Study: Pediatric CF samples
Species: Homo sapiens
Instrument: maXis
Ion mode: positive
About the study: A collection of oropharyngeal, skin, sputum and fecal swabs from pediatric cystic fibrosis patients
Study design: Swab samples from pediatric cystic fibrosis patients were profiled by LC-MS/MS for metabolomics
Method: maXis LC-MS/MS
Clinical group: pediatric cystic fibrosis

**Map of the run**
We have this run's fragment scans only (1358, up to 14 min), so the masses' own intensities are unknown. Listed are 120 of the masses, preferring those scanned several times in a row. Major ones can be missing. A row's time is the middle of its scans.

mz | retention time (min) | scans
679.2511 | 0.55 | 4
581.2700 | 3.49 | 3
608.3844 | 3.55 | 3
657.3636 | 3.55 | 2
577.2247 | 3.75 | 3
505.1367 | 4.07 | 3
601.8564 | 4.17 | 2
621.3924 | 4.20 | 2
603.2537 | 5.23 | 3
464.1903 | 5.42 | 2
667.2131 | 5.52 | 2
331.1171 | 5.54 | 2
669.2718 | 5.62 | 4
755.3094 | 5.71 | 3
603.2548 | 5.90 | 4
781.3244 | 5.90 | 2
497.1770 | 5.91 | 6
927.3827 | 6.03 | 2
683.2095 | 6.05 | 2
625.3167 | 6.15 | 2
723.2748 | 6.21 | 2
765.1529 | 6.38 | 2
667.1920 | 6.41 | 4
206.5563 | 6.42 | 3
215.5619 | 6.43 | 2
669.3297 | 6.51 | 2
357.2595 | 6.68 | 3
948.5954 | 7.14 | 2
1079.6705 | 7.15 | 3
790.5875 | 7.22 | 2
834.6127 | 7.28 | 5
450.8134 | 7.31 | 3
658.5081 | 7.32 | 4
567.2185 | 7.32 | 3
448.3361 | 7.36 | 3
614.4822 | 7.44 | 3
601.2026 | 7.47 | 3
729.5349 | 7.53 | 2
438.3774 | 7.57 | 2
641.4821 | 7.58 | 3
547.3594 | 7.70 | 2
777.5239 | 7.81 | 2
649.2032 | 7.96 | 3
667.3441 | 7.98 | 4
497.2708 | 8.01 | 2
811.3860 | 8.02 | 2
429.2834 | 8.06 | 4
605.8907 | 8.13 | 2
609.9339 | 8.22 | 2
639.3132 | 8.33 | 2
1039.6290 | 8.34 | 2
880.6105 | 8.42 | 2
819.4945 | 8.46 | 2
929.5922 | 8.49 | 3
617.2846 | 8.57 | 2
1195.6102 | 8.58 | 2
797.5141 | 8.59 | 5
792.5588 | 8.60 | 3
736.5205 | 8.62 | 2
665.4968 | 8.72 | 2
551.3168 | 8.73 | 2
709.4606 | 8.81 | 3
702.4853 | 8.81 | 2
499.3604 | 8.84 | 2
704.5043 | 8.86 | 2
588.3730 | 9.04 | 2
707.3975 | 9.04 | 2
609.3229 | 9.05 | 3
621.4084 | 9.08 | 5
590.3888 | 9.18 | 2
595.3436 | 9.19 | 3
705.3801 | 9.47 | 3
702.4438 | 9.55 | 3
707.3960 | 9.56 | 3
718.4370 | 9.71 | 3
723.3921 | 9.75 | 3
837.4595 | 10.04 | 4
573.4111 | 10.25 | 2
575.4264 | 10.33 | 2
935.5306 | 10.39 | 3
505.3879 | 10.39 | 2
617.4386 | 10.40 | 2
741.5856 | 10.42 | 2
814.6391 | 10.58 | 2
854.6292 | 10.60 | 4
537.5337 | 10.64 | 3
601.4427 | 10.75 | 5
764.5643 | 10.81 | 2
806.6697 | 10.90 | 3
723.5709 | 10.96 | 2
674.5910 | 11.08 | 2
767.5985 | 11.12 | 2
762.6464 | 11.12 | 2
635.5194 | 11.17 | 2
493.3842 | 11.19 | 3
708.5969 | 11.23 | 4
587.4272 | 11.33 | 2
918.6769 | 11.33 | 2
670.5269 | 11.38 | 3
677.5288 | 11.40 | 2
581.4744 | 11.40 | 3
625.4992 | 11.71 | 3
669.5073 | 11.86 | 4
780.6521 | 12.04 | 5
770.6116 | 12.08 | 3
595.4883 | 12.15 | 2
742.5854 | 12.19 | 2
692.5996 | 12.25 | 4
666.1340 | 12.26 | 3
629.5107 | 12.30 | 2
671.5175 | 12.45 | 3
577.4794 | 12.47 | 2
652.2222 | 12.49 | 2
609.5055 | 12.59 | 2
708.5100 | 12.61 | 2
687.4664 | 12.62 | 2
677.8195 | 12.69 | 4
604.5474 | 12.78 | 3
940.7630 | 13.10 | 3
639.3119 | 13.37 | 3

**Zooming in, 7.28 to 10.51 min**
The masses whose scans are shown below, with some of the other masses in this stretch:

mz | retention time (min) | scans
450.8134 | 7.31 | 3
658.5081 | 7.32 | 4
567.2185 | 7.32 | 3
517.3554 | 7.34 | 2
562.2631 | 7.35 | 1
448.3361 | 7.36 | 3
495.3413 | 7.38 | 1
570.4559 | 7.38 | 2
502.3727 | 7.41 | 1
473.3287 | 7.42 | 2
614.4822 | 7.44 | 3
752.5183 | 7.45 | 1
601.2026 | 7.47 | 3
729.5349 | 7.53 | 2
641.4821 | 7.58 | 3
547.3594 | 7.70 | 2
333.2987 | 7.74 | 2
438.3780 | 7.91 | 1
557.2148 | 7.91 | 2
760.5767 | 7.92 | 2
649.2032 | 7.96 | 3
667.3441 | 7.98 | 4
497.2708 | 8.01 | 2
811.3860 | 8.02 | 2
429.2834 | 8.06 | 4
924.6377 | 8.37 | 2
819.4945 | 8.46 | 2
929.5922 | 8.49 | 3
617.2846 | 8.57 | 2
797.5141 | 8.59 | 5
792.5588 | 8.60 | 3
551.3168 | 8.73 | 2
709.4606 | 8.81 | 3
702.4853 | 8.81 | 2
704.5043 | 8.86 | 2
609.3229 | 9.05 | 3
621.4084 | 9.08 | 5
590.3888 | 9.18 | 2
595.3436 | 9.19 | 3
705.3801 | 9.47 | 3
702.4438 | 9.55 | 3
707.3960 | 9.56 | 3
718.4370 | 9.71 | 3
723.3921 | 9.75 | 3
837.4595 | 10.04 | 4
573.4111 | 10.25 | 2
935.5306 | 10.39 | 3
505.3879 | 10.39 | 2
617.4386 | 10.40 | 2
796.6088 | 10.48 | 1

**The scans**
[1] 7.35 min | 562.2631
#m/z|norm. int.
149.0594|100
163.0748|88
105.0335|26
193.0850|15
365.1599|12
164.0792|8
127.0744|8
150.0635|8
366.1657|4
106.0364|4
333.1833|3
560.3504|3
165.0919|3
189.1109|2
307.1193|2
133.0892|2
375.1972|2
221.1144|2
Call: C29H40NO10+; most likely C29H36O10 as [M+NH4]+. No structure assigned. (p = 0.89). Class: Benzene and substituted derivatives.
Peaks: m/z 365.1599 C19H25O7+ (loss of C10H15NO3) | m/z 193.0850 C11H13O3+ | m/z 163.0748 C10H11O2+ | m/z 149.0594 C9H9O2+ | m/z 127.0744 C7H11O2+ | m/z 105.0335 C7H5O+

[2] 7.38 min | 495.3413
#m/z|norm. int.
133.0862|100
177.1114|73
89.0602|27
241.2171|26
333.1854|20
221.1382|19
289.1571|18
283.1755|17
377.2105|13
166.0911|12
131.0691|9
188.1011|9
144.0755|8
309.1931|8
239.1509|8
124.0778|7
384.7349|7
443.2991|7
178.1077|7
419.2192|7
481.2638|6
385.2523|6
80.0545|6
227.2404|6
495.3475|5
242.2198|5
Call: Fragments with one fitting formula: 144.0755 C5H10N3O2+, 133.0862 C6H13O3+, 89.0602 C4H9O2+.

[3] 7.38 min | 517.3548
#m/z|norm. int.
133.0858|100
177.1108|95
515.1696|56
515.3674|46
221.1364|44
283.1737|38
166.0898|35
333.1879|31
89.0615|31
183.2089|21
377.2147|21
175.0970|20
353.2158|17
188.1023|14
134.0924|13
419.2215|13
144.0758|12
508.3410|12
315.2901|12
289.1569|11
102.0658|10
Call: Fragments with one fitting formula: 144.0758 C5H10N3O2+, 133.0858 C6H13O3+, 102.0658 C3H8N3O+.

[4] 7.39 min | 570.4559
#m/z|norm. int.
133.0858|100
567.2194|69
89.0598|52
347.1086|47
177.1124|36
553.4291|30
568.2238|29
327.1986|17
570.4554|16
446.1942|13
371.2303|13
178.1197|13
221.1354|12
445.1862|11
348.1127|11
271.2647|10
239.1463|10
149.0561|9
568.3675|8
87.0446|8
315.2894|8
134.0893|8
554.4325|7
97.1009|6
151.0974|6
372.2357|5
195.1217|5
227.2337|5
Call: C29H64NO9+; most likely C29H60O9 as [M+NH4]+. No structure assigned. This scan alone may not settle the call. (p = 0.70).
Peaks: m/z 570.4554 C29H64NO9+ precursor | m/z 553.4291 C29H61O9+ (loss of NH3) | m/z 195.1217 C8H19O5+ | m/z 177.1124 C8H17O4+ | m/z 133.0858 C6H13O3+ | m/z 97.1009 C7H13+ | m/z 89.0598 C4H9O2+ | m/z 87.0446 C4H7O2+
Chance of each structure for C29H60O9 [M+NH4]+: CCCCCCCCCCCCCOCCOCCOCCOCCOCCOCCOCCOCCO 0.11 | something else 0.89

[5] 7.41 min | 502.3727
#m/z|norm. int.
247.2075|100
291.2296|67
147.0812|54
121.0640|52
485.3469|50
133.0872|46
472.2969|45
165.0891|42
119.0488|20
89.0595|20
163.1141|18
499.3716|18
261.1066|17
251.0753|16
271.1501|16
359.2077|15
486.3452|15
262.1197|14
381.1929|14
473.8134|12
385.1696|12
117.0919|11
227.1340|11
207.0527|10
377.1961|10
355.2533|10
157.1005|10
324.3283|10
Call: C27H52NO7+; most likely C27H48O7 as [M+NH4]+. No structure assigned.

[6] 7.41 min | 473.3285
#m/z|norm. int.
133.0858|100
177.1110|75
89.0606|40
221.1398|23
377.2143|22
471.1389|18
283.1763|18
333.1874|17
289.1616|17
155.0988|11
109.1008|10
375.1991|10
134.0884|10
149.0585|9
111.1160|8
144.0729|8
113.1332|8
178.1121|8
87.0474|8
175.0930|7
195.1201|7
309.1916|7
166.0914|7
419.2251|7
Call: Fragments with one fitting formula: 133.0858 C6H13O3+, 111.1160 C8H15+, 109.1008 C8H13+.

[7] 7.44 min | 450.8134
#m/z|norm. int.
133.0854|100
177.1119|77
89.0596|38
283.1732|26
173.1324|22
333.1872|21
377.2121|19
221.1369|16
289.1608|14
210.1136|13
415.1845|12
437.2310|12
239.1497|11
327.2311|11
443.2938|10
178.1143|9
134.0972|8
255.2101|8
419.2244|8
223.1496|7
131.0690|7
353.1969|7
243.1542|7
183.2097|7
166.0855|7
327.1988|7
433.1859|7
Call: Fragments with one fitting formula: 173.1324 C13H17+, 89.0596 C4H9O2+.

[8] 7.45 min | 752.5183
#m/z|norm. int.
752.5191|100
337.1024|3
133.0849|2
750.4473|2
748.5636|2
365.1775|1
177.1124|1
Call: Tentative composition C42H75NO8P+. This scan alone may not settle the call. (p = 0.80).
Peaks: m/z 752.5191 C42H75NO8P+ precursor | m/z 337.1024 C13H22O8P+

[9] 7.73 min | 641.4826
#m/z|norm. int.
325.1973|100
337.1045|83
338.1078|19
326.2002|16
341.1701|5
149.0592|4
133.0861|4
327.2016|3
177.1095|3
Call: Tentative composition C33H69O11+. This scan alone may not settle the call.

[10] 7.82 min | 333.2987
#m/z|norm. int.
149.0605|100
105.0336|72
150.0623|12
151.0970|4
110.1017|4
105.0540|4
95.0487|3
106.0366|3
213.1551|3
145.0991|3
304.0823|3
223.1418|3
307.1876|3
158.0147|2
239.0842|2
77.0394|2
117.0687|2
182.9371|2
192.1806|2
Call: Tentative composition C19H41O4+. This scan alone may not settle the call.

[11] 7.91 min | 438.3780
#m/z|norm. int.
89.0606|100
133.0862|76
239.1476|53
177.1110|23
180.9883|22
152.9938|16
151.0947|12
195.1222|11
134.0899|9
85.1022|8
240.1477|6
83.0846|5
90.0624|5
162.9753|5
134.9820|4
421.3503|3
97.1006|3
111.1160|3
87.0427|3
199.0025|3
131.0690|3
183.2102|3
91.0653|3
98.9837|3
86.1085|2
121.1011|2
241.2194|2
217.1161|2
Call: Tentative composition C23H52NO6+. This scan alone may not settle the call. (p = 0.72).
Peaks: m/z 239.1476 C10H23O6+ (loss of C13H29N) | m/z 195.1222 C8H19O5+ | m/z 83.0846 C6H11+
Chance of each structure for C23H48O6 [M+NH4]+: 2-[2-[2-[2-(2-tridecoxyethoxy)ethoxy]ethoxy]ethoxy]ethanol, CCCCCCCCCCCCCOCCOCCOCCOCCOCCO 0.24 | something else 0.76

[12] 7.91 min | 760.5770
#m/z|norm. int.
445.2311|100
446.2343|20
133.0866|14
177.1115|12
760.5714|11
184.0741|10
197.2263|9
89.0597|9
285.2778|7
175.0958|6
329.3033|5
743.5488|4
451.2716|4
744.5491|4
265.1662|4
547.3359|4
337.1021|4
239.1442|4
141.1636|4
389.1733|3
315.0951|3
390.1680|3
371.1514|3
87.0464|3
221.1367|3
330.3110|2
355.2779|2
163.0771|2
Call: Tentative composition C38H82NO13+. Some main peaks are unassigned, so the spectrum may be mixed.

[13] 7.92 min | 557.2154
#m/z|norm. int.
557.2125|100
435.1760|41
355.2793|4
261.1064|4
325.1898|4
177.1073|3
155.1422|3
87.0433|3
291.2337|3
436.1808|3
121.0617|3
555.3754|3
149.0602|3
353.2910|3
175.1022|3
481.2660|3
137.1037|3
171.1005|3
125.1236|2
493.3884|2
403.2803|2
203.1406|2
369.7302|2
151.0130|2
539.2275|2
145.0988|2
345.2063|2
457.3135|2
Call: Tentative composition C31H34NaO8+. This scan alone may not settle the call. (p = 0.77).
Peaks: m/z 557.2125 C31H34NaO8+ precursor | m/z 435.1760 C24H28NaO6+ (loss of C7H6O2) | m/z 345.2063 C21H29O4+ | m/z 203.1406 C12H20NaO+ | m/z 171.1005 C9H15O3+ | m/z 155.1422 C10H19O+ | m/z 149.0602 C9H9O2+ | m/z 121.0617 C6H10NaO+ | m/z 87.0433 C4H7O2+

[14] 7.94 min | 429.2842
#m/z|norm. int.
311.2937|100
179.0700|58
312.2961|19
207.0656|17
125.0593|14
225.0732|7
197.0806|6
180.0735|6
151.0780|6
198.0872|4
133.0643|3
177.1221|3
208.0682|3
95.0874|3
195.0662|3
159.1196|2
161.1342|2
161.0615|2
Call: Tentative composition C23H41O7+. This scan alone may not settle the call. (p = 0.53).
Peaks: m/z 311.2937 C20H39O2+ (loss of C3H2O5) | m/z 207.0656 C11H11O4+ | m/z 197.0806 C10H13O4+ | m/z 179.0700 C10H11O3+ | m/z 125.0593 C7H9O2+

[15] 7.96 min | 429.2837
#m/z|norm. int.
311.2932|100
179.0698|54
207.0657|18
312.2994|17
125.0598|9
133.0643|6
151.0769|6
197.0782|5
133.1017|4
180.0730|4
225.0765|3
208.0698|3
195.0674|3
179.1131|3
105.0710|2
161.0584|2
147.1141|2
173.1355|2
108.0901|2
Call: C23H41O7+; most likely C23H40O7 as [M+H]+. No structure assigned. This scan alone may not settle the call. (p = 0.76).
Peaks: m/z 311.2932 C20H39O2+ (loss of C3H2O5) | m/z 207.0657 C11H11O4+ | m/z 179.0698 C10H11O3+ | m/z 133.0643 C9H9O+ | m/z 125.0598 C7H9O2+

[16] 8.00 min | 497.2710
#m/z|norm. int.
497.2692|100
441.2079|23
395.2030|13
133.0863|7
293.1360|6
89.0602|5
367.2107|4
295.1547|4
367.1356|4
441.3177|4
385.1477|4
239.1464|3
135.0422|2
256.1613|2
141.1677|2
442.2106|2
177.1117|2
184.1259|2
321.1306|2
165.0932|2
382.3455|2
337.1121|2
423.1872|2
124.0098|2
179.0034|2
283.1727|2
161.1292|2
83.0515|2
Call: C24H42NaO9+; most likely C24H42O9 as [M+Na]+. No structure assigned. Another ion of the same compound would help confirm this. (p = 0.89).
Peaks: m/z 497.2692 C24H42NaO9+ precursor | m/z 441.2079 C20H34NaO9+ (loss of C4H8) | m/z 395.2030 C19H32NaO7+ (loss of C5H10O2) | m/z 385.1477 C16H26NaO9+ (loss of C8H16) | m/z 367.2107 C20H31O6+ | m/z 367.1356 C16H24NaO8+ (loss of C8H18O) | m/z 321.1306 C15H22NaO6+ (loss of C9H20O3) | m/z 295.1547 C16H23O5+ | m/z 293.1360 C14H22NaO5+ | m/z 177.1117 C8H17O4+ | m/z 135.0422 C6H8NaO2+ | m/z 133.0863 C6H13O3+ | m/z 89.0602 C4H9O2+

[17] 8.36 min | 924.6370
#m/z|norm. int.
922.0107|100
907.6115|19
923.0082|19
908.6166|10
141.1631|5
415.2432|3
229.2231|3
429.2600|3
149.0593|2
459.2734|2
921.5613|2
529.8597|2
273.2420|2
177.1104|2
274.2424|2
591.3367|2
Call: Precursor loses NH3 to 907.6115. Fragments with one fitting formula: 141.1631 C10H21+.

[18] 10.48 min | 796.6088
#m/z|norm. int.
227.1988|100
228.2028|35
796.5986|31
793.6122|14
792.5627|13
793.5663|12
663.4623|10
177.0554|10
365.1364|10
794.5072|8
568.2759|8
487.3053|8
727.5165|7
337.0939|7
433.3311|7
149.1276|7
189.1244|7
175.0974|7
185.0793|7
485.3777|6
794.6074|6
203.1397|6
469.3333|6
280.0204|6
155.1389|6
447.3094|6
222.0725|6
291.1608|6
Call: Tentative composition C42H86NO12+. This scan alone may not settle the call. (p = 0.66).
Peaks: m/z 469.3333 C23H49O9+ | m/z 433.3311 C27H45O4+ | m/z 227.1988 C14H27O2+ | m/z 185.0793 C9H13O4+
Chance of each structure for C42H82O12 [M+NH4]+: CCCCCCCCCCCC(=O)OCCOCCOCCOCCOCCOCCOCCOCCOCCOC(=O)CCCCCCCCCCC 0.45 | something else 0.55

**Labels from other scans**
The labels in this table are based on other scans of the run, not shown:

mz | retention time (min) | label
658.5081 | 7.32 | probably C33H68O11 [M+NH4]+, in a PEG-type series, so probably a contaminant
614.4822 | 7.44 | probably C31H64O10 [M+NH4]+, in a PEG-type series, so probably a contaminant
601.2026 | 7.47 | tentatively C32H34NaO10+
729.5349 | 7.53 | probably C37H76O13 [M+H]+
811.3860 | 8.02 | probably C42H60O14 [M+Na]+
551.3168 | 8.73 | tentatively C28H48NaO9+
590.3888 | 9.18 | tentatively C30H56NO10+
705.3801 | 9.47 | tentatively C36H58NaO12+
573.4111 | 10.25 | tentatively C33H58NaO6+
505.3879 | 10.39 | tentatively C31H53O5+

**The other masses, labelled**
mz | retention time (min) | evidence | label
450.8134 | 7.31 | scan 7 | no label
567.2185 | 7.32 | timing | probably [M+Na]+ of the molecule that gives 562.2631 (C29H36O10)
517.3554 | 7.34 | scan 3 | no label
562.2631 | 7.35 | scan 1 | probably C29H36O10 [M+NH4]+
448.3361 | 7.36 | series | probably an ethoxylated polymer, one of a series 44.026 Da apart in neutral mass
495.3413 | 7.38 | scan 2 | no label
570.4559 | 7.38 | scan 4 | probably C29H60O9 [M+NH4]+, in a PEG-type series, so probably a contaminant
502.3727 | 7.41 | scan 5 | probably C27H48O7 [M+NH4]+
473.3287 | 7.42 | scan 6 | no label
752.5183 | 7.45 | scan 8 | tentatively C42H75NO8P+
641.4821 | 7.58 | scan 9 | tentatively C33H69O11+
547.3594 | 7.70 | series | probably an ethoxylated polymer, one of a series 44.026 Da apart in neutral mass
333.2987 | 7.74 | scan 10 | tentatively C19H41O4+
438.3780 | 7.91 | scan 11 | tentatively C23H52NO6+, in a PEG-type series, so probably a contaminant
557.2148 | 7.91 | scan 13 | tentatively C31H34NaO8+
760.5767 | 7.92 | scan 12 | tentatively C38H82NO13+ (the spectrum may be mixed)
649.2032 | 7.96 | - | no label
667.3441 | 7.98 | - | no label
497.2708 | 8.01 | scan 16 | probably C24H42O9 [M+Na]+
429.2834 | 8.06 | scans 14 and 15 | probably C23H40O7 [M+H]+
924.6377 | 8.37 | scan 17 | no label
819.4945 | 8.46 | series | probably an ethoxylated polymer, one of a series 44.026 Da apart in neutral mass
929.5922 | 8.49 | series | probably an ethoxylated polymer, one of a series 44.026 Da apart in neutral mass
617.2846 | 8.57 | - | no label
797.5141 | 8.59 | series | probably an ethoxylated polymer, one of a series 44.026 Da apart in neutral mass
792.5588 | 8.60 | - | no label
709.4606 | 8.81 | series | probably an ethoxylated polymer, one of a series 44.026 Da apart in neutral mass
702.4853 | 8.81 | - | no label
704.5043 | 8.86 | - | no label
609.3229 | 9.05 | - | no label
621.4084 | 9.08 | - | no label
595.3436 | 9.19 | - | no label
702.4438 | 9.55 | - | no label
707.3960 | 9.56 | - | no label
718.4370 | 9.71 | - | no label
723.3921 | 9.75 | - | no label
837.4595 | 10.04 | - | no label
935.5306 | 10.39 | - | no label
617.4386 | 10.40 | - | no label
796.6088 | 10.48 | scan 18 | tentatively C42H86NO12+

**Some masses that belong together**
- At 7.35 min, 2 masses probably come from one molecule, C29H36O10: 562.2631 [M+NH4]+ and 567.2185 [M+Na]+.